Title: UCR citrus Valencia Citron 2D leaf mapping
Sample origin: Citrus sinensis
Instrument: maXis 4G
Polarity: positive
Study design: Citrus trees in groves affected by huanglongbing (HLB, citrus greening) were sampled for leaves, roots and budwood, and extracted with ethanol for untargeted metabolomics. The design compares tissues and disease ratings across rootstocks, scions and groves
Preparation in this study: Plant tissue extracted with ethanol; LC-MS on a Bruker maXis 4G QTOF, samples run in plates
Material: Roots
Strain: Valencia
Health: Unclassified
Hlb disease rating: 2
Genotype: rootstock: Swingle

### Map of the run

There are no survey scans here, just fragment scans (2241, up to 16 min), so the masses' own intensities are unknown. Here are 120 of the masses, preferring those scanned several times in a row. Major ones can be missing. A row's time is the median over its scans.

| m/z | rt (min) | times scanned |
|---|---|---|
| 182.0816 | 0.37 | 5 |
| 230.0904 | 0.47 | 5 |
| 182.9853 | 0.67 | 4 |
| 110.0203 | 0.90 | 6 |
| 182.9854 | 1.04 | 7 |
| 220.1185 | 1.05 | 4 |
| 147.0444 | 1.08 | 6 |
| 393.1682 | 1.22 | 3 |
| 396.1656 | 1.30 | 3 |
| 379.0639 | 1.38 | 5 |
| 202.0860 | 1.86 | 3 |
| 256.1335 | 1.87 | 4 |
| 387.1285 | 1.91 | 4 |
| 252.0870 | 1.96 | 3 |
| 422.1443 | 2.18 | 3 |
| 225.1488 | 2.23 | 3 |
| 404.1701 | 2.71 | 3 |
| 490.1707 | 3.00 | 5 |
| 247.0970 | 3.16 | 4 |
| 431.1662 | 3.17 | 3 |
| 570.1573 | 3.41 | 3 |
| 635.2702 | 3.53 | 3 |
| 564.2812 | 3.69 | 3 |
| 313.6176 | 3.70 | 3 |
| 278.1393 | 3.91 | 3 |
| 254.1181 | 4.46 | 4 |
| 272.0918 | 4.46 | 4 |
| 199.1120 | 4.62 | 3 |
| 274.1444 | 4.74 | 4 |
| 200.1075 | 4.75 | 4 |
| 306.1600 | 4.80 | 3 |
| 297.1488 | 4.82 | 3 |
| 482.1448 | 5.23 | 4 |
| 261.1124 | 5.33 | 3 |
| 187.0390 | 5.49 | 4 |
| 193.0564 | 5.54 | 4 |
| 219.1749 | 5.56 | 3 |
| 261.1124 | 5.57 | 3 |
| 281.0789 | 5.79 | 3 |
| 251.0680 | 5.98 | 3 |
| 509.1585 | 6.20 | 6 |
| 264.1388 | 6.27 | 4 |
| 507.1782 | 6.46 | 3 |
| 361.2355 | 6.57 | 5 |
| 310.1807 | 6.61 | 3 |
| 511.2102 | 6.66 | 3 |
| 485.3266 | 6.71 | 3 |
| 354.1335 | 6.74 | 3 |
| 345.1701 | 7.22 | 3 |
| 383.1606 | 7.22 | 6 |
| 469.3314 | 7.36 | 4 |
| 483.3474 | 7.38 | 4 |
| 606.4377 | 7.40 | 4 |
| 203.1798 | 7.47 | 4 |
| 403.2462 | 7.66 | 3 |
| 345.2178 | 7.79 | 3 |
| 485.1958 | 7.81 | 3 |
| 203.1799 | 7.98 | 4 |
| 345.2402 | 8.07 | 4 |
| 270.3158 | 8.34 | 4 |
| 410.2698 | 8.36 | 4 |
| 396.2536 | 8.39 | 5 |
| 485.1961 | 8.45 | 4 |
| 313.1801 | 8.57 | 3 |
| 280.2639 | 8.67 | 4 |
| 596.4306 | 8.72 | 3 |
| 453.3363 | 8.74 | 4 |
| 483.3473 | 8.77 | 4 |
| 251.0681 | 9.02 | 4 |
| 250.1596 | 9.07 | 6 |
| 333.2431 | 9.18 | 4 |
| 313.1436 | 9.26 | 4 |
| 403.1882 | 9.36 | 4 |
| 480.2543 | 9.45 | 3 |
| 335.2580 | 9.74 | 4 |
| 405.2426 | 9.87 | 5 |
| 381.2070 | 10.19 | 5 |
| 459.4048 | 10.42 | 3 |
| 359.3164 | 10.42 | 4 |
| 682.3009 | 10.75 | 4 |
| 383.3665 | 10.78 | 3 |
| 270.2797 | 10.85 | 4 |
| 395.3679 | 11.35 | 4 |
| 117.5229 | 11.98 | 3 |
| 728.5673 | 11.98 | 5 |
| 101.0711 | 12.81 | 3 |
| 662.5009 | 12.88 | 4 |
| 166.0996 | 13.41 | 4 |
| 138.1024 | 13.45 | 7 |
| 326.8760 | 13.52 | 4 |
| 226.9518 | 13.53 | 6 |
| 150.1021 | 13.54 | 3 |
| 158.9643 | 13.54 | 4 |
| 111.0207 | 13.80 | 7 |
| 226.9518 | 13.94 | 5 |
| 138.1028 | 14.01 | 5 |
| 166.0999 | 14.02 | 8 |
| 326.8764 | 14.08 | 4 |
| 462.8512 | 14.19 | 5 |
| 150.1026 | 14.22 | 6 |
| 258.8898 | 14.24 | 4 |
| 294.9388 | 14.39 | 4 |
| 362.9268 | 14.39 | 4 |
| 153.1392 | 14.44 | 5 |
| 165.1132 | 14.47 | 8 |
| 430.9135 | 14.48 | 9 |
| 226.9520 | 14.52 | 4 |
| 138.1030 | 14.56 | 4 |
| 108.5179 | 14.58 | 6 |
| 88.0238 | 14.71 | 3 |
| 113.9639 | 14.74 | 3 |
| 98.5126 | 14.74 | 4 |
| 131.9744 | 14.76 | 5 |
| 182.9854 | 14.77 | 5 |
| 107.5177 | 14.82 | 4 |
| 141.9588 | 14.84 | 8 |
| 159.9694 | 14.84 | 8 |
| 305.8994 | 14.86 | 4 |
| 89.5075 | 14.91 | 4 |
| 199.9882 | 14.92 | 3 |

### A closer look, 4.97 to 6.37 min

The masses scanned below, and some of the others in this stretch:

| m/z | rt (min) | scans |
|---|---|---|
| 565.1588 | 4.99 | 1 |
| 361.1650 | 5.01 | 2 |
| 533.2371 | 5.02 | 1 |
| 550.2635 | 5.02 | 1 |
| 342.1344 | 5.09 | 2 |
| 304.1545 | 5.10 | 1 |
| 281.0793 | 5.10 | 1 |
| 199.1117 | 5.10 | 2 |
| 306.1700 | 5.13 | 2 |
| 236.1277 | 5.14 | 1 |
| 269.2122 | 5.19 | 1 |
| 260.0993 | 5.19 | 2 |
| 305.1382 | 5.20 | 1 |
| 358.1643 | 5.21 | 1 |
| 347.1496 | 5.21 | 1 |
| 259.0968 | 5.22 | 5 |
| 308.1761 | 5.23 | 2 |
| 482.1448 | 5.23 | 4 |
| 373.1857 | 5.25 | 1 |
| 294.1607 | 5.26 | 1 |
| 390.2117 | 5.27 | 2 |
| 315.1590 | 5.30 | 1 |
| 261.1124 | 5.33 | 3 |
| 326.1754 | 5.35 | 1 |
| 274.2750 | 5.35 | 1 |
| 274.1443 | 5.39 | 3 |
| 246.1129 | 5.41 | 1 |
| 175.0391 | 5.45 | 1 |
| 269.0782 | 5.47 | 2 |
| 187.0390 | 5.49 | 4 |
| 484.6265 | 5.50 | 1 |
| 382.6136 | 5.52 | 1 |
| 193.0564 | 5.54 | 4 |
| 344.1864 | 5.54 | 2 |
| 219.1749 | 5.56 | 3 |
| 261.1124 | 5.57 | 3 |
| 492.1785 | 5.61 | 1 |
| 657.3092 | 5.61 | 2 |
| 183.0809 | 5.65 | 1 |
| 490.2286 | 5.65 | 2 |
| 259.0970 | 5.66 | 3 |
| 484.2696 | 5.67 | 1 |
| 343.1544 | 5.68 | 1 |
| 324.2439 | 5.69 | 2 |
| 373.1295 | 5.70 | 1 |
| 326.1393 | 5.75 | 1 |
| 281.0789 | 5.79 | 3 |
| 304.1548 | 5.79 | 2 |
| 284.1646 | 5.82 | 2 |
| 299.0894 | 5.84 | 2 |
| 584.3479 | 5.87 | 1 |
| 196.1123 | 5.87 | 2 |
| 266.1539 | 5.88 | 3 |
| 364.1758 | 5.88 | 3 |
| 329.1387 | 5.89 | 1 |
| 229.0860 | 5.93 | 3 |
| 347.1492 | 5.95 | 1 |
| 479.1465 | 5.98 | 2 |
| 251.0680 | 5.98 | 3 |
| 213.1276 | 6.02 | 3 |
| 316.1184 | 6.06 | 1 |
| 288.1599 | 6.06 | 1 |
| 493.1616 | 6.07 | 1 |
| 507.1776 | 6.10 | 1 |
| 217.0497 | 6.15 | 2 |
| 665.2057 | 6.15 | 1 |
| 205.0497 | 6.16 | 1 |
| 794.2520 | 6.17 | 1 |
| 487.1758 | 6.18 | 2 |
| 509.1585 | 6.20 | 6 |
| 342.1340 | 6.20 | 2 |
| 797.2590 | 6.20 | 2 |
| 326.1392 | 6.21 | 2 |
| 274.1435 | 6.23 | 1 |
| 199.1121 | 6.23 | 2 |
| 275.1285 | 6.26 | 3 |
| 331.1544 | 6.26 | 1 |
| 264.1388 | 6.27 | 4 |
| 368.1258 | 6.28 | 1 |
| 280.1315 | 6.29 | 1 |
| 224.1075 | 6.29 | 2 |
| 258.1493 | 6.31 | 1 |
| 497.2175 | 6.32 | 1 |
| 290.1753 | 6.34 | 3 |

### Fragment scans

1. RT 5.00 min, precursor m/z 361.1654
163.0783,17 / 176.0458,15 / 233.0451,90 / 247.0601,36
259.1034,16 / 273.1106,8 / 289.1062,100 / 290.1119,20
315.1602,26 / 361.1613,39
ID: Ion C20H25O6+, likely [M+H]+ of C20H24O6; structure open. (p = 0.92).
Assigned peaks: 233.0451 C12H9O5+; 247.0601 C13H11O5+; 273.1106 C16H17O4+ (C4H8O2 lost); 289.1062 C16H17O5+ (C4H8O lost); 315.1602 C19H23O4+ (CH2O2 lost); 361.1613 C20H25O6+ precursor

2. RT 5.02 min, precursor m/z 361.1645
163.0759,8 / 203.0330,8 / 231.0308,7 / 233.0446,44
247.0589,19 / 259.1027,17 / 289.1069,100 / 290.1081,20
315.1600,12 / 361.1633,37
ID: Ion C20H25O6+, likely [M+H]+ of C20H24O6; structure open. (p = 0.92).
Assigned peaks: 163.0759 C10H11O2+; 203.0330 C11H7O4+; 231.0308 C12H7O5+; 233.0446 C12H9O5+; 247.0589 C13H11O5+; 289.1069 C16H17O5+ (C4H8O lost); 315.1600 C19H23O4+ (CH2O2 lost); 361.1633 C20H25O6+ precursor

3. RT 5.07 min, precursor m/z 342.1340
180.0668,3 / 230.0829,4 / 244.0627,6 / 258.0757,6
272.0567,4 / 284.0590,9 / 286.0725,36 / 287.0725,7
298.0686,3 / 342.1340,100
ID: Ion C19H20NO5+, likely [M+H]+ of C19H19NO5; structure open. (p = 0.94). Class: Quinolines and derivatives.
Assigned peaks: 180.0668 C9H10NO3+; 230.0829 C13H12NO3+; 244.0627 C13H10NO4+ (C6H10O lost); 258.0757 C14H12NO4+ (C5H8O lost); 272.0567 C14H10NO5+ (C5H10 lost); 286.0725 C15H12NO5+ (C4H8 lost); 298.0686 C16H12NO5+ (C3H8 lost); 342.1340 C19H20NO5+ precursor

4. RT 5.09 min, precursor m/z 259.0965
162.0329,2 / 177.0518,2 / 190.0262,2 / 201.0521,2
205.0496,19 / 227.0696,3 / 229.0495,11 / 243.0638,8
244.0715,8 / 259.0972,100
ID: The ion is C15H15O4+. (p = 1.00).
Assigned peaks: 205.0496 C11H9O4+ (C4H6 lost); 227.0696 C14H11O3+ (CH4O lost); 229.0495 C13H9O4+ (C2H6 lost); 243.0638 C14H11O4+ (CH4 lost); 259.0972 C15H15O4+ precursor

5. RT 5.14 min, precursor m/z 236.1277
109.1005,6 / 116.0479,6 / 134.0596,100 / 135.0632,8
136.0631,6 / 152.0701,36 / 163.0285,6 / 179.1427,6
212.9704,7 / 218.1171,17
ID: Ion C13H18NO3+, likely [M+H]+ of C13H17NO3; structure open. (p = 0.95). Class: Benzene and substituted derivatives.
Assigned peaks: 109.1005 C8H13+; 134.0596 C8H8NO+; 152.0701 C8H10NO2+ (C5H8O lost); 218.1171 C13H16NO2+ (H2O lost)
Possible structures for C13H17NO3 [M+H]+ (probability): 2-[methyl(pentanoyl)amino]benzoic acid, CCCCC(=O)N(C)c1ccccc1C(=O)O: 0.08; 2-[methyl(3-methylbutanoyl)amino]benzoic acid, CC(C)CC(=O)N(C)c1ccccc1C(=O)O: 0.07; none of these: 0.85

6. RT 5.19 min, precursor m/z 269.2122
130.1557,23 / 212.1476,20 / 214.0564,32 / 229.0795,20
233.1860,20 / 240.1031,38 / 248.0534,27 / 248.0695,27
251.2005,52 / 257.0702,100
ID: Tentative composition C16H29O3+. A better scan would help confirm this. Much of the strong signal is not assigned to this ion.

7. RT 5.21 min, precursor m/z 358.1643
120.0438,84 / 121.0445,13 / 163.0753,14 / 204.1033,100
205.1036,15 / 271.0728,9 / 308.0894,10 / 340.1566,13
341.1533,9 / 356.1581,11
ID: The ion is C20H24NO5+. (p = 0.91).
Assigned peaks: 120.0438 C7H6NO+; 163.0753 C10H11O2+; 204.1033 C12H14NO2+; 340.1566 C20H22NO4+ (H2O lost)

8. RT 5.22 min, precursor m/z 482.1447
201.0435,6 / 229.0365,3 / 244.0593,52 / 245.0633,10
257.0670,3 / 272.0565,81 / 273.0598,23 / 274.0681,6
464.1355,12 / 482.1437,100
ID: Ion C25H24NO9+, likely [M+H]+ of C25H23NO9; structure open. (p = 0.95).
Assigned peaks: 244.0593 C13H10NO4+; 272.0565 C14H10NO5+; 464.1355 C25H22NO8+ (H2O lost); 482.1437 C25H24NO9+ precursor

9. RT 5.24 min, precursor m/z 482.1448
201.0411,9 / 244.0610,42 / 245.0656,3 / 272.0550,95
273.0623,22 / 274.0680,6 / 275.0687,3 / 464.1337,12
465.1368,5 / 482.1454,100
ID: Ion C25H24NO9+, likely [M+H]+ of C25H23NO9; structure open. (p = 0.95). Class: Benzodioxanes.
Assigned peaks: 201.0411 C8H9O6+; 244.0610 C13H10NO4+; 272.0550 C14H10NO5+; 273.0623 C11H13O8+; 464.1337 C25H22NO8+ (H2O lost); 482.1454 C25H24NO9+ precursor

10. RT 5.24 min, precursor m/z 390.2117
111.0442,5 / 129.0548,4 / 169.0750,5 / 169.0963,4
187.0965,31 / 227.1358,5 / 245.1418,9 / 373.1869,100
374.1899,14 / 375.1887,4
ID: Ion C18H32NO8+, likely [M+NH4]+ of C18H28O8; structure open. (p = 0.95).
Assigned peaks: 111.0442 C6H7O2+; 129.0548 C6H9O3+; 187.0965 C9H15O4+; 373.1869 C18H29O8+ (NH3 lost)
Possible structures for C18H28O8 [M+NH4]+ (probability): O=C1CCCCC(=O)OCCCOC(=O)CCCCC(=O)OCCCO1 (in silico): 0.09; CC1COC(=O)CCCCC(=O)OC(C)COC(=O)CCCCC(=O)O1 (in silico): 0.05; CC1COC(=O)CCCCC(=O)OCC(C)OC(=O)CCCCC(=O)O1 (in silico): 0.03; none of these: 0.83

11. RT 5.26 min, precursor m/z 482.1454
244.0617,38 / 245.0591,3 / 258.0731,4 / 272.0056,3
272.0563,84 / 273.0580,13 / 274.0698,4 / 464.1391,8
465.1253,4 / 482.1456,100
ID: Ion C25H24NO9+, likely [M+H]+ of C25H23NO9; structure open. (p = 0.93).
Assigned peaks: 244.0617 C13H10NO4+; 272.0563 C14H10NO5+; 274.0698 C14H12NO5+; 482.1456 C25H24NO9+ precursor

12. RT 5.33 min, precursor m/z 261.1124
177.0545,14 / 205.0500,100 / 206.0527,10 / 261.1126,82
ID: The ion is C15H17O4+. (p = 1.00). Class: Coumarins and derivatives.
Assigned peaks: 177.0545 C10H9O3+ (C5H8O lost); 205.0500 C11H9O4+ (C4H8 lost); 261.1126 C15H17O4+ precursor

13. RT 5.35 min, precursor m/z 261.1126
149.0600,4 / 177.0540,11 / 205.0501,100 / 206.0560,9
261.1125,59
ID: The ion is C15H17O4+. (p = 1.00). Class: Coumarins and derivatives.
Assigned peaks: 149.0600 C9H9O2+; 177.0540 C10H9O3+ (C5H8O lost); 205.0501 C11H9O4+ (C4H8 lost); 261.1125 C15H17O4+ precursor

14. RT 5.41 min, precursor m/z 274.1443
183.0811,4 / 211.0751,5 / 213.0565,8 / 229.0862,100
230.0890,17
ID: The ion is C16H20NO3+. (p = 0.93).
Assigned peaks: 211.0751 C14H11O2+; 229.0862 C14H13O3+ (C2H7N lost)

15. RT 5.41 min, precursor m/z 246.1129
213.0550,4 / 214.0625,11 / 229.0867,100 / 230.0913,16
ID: The ion is C14H16NO3+. (p = 1.00).
Assigned peaks: 229.0867 C14H13O3+ (NH3 lost)

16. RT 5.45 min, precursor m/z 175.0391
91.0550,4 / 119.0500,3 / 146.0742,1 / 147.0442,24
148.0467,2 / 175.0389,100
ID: The ion is C10H7O3+. (p = 1.00).
Assigned peaks: 91.0550 C7H7+ (C3O3 lost); 119.0500 C8H7O+ (C2O2 lost); 147.0442 C9H7O2+ (CO lost); 175.0389 C10H7O3+ precursor

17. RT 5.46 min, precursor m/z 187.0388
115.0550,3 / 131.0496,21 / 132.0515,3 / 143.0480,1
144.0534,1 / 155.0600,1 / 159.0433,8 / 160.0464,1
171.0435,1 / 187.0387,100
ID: The ion is C11H7O3+. (p = 0.99). Class: Coumarins and derivatives.
Assigned peaks: 115.0550 C9H7+ (C2O3 lost); 131.0496 C9H7O+ (C2O2 lost); 143.0480 C10H7O+ (CO2 lost); 159.0433 C10H7O2+ (CO lost); 187.0387 C11H7O3+ precursor

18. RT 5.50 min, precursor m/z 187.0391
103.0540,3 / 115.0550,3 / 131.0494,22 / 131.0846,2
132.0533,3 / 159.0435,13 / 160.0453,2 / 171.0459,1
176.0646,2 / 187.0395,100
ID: Ion C11H7O3+, likely [M+H]+ of C11H6O3; structure open. (p = 0.94). Class: Coumarins and derivatives.
Assigned peaks: 103.0540 C8H7+ (C3O3 lost); 115.0550 C9H7+ (C2O3 lost); 131.0494 C9H7O+ (C2O2 lost); 159.0435 C10H7O2+ (CO lost); 187.0395 C11H7O3+ precursor

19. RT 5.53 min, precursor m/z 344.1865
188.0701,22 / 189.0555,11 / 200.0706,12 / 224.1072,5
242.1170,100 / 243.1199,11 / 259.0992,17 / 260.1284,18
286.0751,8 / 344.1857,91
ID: The ion is C20H26NO4+. (p = 1.00). Class: Quinolines and derivatives.
Assigned peaks: 188.0701 C11H10NO2+; 189.0555 C11H9O3+; 200.0706 C12H10NO2+; 224.1072 C15H14NO+; 242.1170 C15H16NO2+; 260.1284 C15H18NO3+ (C5H8O lost); 344.1857 C20H26NO4+ precursor

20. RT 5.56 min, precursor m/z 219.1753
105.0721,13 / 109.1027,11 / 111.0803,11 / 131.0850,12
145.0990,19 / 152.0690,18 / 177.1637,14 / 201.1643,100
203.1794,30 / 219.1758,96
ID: The ion is C15H23O+. (p = 0.96).
Assigned peaks: 109.1027 C8H13+; 111.0803 C7H11O+; 131.0850 C10H11+ (C5H12O lost); 177.1637 C13H21+ (C2H2O lost); 201.1643 C15H21+ (H2O lost); 219.1758 C15H23O+ precursor

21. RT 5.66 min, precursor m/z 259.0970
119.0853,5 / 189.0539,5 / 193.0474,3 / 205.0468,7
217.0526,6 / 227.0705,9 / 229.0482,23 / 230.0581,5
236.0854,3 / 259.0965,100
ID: The ion is C15H15O4+. (p = 0.96).
Assigned peaks: 119.0853 C9H11+; 189.0539 C11H9O3+ (C4H6O lost); 227.0705 C14H11O3+ (CH4O lost); 229.0482 C13H9O4+ (C2H6 lost); 259.0965 C15H15O4+ precursor
Possible structures for C15H14O4 [M+H]+ (probability): 5-Methoxyseselin, COc1cc2c(c3oc(=O)ccc13)C=CC(C)(C)O2: 0.10; 4-methoxy-8,8-dimethylpyrano[2,3-f]chromen-2-one, COc1cc(=O)oc2c3c(ccc12)OC(C)(C)C=C3: 0.09; Luvangetin, COc1c2c(cc3ccc(=O)oc13)C=CC(C)(C)O2: 0.04; none of these: 0.77

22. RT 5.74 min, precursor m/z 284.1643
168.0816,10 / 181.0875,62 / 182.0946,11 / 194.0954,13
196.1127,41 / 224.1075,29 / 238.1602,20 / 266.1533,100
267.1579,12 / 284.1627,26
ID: The ion is C18H22NO2+. (p = 1.00).
Assigned peaks: 168.0816 C12H10N+; 194.0954 C14H12N+ (C4H10O2 lost); 196.1127 C14H14N+ (C4H8O2 lost); 224.1075 C15H14NO+ (C3H8O lost); 238.1602 C17H20N+ (CH2O2 lost); 266.1533 C18H20NO+ (H2O lost); 284.1627 C18H22NO2+ precursor

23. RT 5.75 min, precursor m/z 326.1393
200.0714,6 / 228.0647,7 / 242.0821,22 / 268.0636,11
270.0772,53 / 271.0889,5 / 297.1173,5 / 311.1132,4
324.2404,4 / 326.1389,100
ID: Ion C19H20NO4+, likely [M+H]+ of C19H19NO4; structure open. (p = 0.90).
Assigned peaks: 200.0714 C12H10NO2+; 228.0647 C13H10NO3+ (C6H10O lost); 242.0821 C14H12NO3+ (C5H8O lost); 270.0772 C15H12NO4+ (C4H8 lost); 326.1389 C19H20NO4+ precursor
Possible structures for C19H19NO4 [M+H]+ (probability): Glycocitrine-I, CC(C)=CCc1c(O)cc(O)c2c(=O)c3cccc(O)c3n(C)c12: 0.06; Buxifoliadine C, COc1cc2[nH]c3c(O)cccc3c(=O)c2c(O)c1CC=C(C)C: 0.05; none of these: 0.89

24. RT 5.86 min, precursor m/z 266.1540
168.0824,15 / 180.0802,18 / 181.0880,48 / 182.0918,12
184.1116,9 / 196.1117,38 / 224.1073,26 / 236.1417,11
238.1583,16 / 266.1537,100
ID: The ion is C18H20NO+. (p = 1.00).
Assigned peaks: 168.0824 C12H10N+ (C6H10O lost); 180.0802 C13H10N+ (C5H10O lost); 184.1116 C13H14N+ (C5H6O lost); 196.1117 C14H14N+ (C4H6O lost); 224.1073 C15H14NO+ (C3H6 lost); 236.1417 C17H18N+ (CH2O lost); 238.1583 C17H20N+ (CO lost); 266.1537 C18H20NO+ precursor

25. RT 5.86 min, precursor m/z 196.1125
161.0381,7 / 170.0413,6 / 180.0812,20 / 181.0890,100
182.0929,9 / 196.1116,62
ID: Ion C14H14N+, likely [M+H]+ of C14H13N; structure open. (p = 0.95).
Assigned peaks: 180.0812 C13H10N+ (CH4 lost); 196.1116 C14H14N+ precursor

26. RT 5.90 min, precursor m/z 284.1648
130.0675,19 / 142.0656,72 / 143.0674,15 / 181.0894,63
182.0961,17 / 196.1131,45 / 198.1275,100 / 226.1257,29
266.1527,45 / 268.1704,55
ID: The ion is C18H22NO2+. (p = 0.96).
Assigned peaks: 142.0656 C10H8N+; 182.0961 C13H12N+; 196.1131 C14H14N+ (C4H8O2 lost); 198.1275 C14H16N+ (C4H6O2 lost); 266.1527 C18H20NO+ (H2O lost)

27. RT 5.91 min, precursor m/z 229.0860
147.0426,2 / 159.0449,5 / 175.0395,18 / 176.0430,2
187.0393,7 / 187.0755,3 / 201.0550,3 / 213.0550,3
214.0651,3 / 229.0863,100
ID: The ion is C14H13O3+. (p = 1.00). Class: Coumarins and derivatives.
Assigned peaks: 159.0449 C10H7O2+ (C4H6O lost); 175.0395 C10H7O3+ (C4H6 lost); 187.0393 C11H7O3+ (C3H6 lost); 187.0755 C12H11O2+ (C2H2O lost); 201.0550 C12H9O3+ (C2H4 lost); 213.0550 C13H9O3+ (CH4 lost); 229.0863 C14H13O3+ precursor

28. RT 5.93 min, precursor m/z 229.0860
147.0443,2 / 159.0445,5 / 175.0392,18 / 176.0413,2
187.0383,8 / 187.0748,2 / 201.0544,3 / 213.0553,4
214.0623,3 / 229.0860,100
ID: The ion is C14H13O3+. (p = 1.00). Class: Coumarins and derivatives.
Assigned peaks: 147.0443 C9H7O2+ (C5H6O lost); 159.0445 C10H7O2+ (C4H6O lost); 175.0392 C10H7O3+ (C4H6 lost); 187.0383 C11H7O3+ (C3H6 lost); 187.0748 C12H11O2+ (C2H2O lost); 201.0544 C12H9O3+ (C2H4 lost); 213.0553 C13H9O3+ (CH4 lost); 229.0860 C14H13O3+ precursor

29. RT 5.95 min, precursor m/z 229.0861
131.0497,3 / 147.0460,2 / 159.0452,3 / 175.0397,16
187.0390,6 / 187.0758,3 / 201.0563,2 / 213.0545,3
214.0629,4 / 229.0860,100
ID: The ion is C14H13O3+. (p = 1.00). Class: Coumarins and derivatives.
Assigned peaks: 131.0497 C9H7O+ (C5H6O2 lost); 159.0452 C10H7O2+ (C4H6O lost); 175.0397 C10H7O3+ (C4H6 lost); 187.0390 C11H7O3+ (C3H6 lost); 187.0758 C12H11O2+ (C2H2O lost); 201.0563 C12H9O3+ (C2H4 lost); 213.0545 C13H9O3+ (CH4 lost); 229.0860 C14H13O3+ precursor

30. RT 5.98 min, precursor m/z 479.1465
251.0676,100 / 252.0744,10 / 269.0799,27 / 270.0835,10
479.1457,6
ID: The ion is C28H24NaO6+. (p = 0.99). Class: Coumarins and derivatives.
Assigned peaks: 251.0676 C14H12NaO3+; 479.1457 C28H24NaO6+ precursor

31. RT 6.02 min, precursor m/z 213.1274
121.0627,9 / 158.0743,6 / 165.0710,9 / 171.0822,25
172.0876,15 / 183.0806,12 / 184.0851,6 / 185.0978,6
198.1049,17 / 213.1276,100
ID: The ion is C15H17O+. (p = 1.00).
Assigned peaks: 165.0710 C13H9+; 171.0822 C12H11O+ (C3H6 lost); 183.0806 C13H11O+ (C2H6 lost); 185.0978 C13H13O+ (C2H4 lost); 213.1276 C15H17O+ precursor

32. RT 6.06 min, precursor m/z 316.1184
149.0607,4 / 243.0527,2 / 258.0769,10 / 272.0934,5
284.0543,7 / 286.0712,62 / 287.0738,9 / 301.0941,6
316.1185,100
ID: Ion C17H18NO5+, likely [M+H]+ of C17H17NO5; structure open. (p = 0.99). Class: Quinolines and derivatives.
Assigned peaks: 149.0607 C9H9O2+; 258.0769 C14H12NO4+ (C3H6O lost); 272.0934 C15H14NO4+ (C2H4O lost); 286.0712 C15H12NO5+ (C2H6 lost); 316.1185 C17H18NO5+ precursor

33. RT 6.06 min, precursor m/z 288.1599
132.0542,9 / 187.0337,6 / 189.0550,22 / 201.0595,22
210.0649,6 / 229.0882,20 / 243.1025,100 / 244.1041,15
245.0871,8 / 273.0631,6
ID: The ion is C17H22NO3+. (p = 0.96).
Assigned peaks: 189.0550 C11H9O3+ (C6H13N lost); 229.0882 C14H13O3+ (C3H9N lost); 243.1025 C15H15O3+ (C2H7N lost)

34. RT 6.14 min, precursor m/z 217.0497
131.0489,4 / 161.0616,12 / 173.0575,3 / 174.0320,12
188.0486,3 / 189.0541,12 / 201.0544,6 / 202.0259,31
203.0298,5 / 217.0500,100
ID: Ion C12H9O4+, likely [M+H]+ of C12H8O4; structure open. (p = 0.97). Class: Coumarins and derivatives.
Assigned peaks: 131.0489 C9H7O+ (C3H2O3 lost); 189.0541 C11H9O3+ (CO lost); 217.0500 C12H9O4+ precursor

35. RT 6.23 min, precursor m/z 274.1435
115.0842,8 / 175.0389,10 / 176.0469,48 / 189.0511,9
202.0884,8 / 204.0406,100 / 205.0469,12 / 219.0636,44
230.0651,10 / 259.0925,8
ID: Tentative composition C16H20NO3+. Much of the strong signal is not assigned to this ion.

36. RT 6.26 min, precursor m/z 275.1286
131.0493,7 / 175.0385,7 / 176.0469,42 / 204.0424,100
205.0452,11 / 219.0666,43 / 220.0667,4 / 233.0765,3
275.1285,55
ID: [M+H]+ of C16H18O4. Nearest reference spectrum O-Methylcedrelopsin, COc1cc2ccc(=O)oc2c(CC=C(C)C)c1OC; the fit is partial, so an isomer is as likely.
Assigned peaks: 131.0493 C9H7O+; 175.0385 C10H7O3+; 219.0666 C12H11O4+ (C4H8 lost); 275.1285 C16H19O4+ precursor

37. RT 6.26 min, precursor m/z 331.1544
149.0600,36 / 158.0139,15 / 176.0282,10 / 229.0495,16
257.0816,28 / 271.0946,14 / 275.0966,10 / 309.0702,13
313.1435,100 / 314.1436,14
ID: The ion is C19H23O5+. (p = 0.93).
Assigned peaks: 149.0600 C9H9O2+; 229.0495 C13H9O4+; 257.0816 C15H13O4+ (C4H10O lost); 271.0946 C16H15O4+ (C3H8O lost); 313.1435 C19H21O4+ (H2O lost)

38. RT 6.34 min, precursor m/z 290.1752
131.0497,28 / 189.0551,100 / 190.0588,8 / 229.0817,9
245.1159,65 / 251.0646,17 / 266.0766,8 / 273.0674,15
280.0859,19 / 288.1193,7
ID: The ion is C17H24NO3+. (p = 0.93).
Assigned peaks: 131.0497 C9H7O+; 189.0551 C11H9O3+; 245.1159 C15H17O3+ (C2H7N lost)

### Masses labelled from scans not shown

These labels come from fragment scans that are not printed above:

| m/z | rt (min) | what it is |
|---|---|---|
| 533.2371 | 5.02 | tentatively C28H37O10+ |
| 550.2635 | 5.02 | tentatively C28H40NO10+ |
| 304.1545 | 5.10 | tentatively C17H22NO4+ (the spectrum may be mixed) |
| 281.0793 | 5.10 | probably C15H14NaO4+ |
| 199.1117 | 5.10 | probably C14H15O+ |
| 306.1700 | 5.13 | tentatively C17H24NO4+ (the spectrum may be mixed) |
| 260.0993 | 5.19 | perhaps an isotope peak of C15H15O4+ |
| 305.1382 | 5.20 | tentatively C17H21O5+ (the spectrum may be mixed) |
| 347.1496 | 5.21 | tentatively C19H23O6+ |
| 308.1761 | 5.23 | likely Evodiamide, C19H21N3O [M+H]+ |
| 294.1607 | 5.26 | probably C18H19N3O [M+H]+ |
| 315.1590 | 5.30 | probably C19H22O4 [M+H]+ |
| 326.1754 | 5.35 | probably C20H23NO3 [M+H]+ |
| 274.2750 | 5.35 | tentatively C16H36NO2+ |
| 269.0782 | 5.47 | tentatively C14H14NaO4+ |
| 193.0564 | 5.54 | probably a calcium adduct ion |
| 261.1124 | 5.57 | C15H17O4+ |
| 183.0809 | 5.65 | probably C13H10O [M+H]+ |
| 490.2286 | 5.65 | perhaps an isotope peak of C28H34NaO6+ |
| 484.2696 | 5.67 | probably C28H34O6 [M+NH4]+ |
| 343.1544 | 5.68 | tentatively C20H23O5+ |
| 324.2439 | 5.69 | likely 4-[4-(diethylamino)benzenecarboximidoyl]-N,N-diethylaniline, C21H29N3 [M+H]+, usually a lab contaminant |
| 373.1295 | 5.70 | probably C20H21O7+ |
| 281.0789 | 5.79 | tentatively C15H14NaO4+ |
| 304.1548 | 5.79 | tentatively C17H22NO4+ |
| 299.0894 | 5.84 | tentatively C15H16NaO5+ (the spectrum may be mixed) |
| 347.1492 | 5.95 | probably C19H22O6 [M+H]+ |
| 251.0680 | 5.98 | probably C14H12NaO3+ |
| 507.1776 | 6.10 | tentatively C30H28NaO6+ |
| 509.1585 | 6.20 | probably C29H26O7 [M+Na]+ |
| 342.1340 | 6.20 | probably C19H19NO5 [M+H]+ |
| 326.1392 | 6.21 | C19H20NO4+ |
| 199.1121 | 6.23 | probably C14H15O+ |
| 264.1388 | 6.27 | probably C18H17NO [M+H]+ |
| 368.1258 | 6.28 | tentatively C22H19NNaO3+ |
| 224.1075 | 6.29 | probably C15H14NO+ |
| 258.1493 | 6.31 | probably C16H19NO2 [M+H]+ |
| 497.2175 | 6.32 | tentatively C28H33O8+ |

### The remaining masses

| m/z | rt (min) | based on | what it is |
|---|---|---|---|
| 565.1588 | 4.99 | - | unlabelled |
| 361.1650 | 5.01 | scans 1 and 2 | probably C20H24O6 [M+H]+ |
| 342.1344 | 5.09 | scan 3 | probably C19H19NO5 [M+H]+ |
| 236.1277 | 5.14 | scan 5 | probably C13H17NO3 [M+H]+ |
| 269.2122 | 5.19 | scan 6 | tentatively C16H29O3+ (the spectrum may be mixed) |
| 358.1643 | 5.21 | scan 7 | C20H24NO5+ |
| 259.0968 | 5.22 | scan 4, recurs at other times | C15H15O4+ (perhaps background, or a peak's tail) |
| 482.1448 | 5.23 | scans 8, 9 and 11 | probably C25H23NO9 [M+H]+ |
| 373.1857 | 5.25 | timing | probably [M+H]+ of the molecule that gives 390.2117 (C18H28O8) |
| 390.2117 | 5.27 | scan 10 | probably C18H28O8 [M+NH4]+ |
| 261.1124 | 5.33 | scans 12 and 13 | C15H17O4+ |
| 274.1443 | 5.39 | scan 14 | C16H20NO3+ |
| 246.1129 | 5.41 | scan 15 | C14H16NO3+ |
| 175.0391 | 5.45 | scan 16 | C10H7O3+ |
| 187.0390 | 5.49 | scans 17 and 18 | probably C11H6O3 [M+H]+ |
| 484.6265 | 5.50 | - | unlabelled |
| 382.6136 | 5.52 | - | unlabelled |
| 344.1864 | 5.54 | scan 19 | C20H26NO4+ |
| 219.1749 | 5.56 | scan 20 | C15H23O+ |
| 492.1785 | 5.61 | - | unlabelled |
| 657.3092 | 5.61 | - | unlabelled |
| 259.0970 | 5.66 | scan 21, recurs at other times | C15H15O4+ (perhaps background, or a peak's tail) |
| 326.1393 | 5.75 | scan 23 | probably C19H19NO4 [M+H]+ |
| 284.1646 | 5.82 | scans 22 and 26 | C18H22NO2+ |
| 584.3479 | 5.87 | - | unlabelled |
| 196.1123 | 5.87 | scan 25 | probably C14H13N [M+H]+ |
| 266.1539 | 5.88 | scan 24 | C18H20NO+ |
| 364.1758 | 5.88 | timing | probably [M+NH4]+ of the molecule that gives 347.1492 (C19H22O6) |
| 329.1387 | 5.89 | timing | probably [M+H-H2O]+ of the molecule that gives 347.1492 (C19H22O6) |
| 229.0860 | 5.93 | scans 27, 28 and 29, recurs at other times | C14H13O3+ (perhaps background, or a peak's tail) |
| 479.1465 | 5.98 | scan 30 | C28H24NaO6+ |
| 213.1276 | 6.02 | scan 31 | C15H17O+ |
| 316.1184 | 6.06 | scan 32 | probably C17H17NO5 [M+H]+ |
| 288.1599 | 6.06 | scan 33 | C17H22NO3+ |
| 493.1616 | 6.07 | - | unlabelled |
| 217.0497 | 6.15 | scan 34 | probably C12H8O4 [M+H]+ |
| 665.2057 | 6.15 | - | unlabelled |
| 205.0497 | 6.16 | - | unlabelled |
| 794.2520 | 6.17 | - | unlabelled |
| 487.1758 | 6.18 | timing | probably [M+H]+ of the molecule that gives 509.1585 (C29H26O7) |
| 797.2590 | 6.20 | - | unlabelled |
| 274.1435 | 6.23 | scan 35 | tentatively C16H20NO3+ (the spectrum may be mixed) |
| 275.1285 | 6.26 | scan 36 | tentatively O-Methylcedrelopsin or an isomer, C16H18O4 [M+H]+ |
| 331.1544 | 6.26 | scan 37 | C19H23O5+ |
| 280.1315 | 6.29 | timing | probably [M+Na]+ of the molecule that gives 258.1493 (C16H19NO2) |
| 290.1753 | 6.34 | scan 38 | C17H24NO3+ |

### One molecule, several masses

- At 5.27 min, 2 masses probably come from one molecule, C18H28O8: 390.2117 [M+NH4]+ and 373.1857 [M+H]+.
- At 5.95 min, 3 masses probably come from one molecule, C19H22O6: 347.1492 [M+H]+, 364.1758 [M+NH4]+ and 329.1387 [M+H-H2O]+.
- At 6.20 min, 2 masses probably come from one molecule, C29H26O7: 509.1585 [M+Na]+ and 487.1758 [M+H]+.
- At 6.31 min, 2 masses probably come from one molecule, C16H19NO2: 258.1493 [M+H]+ and 280.1315 [M+Na]+.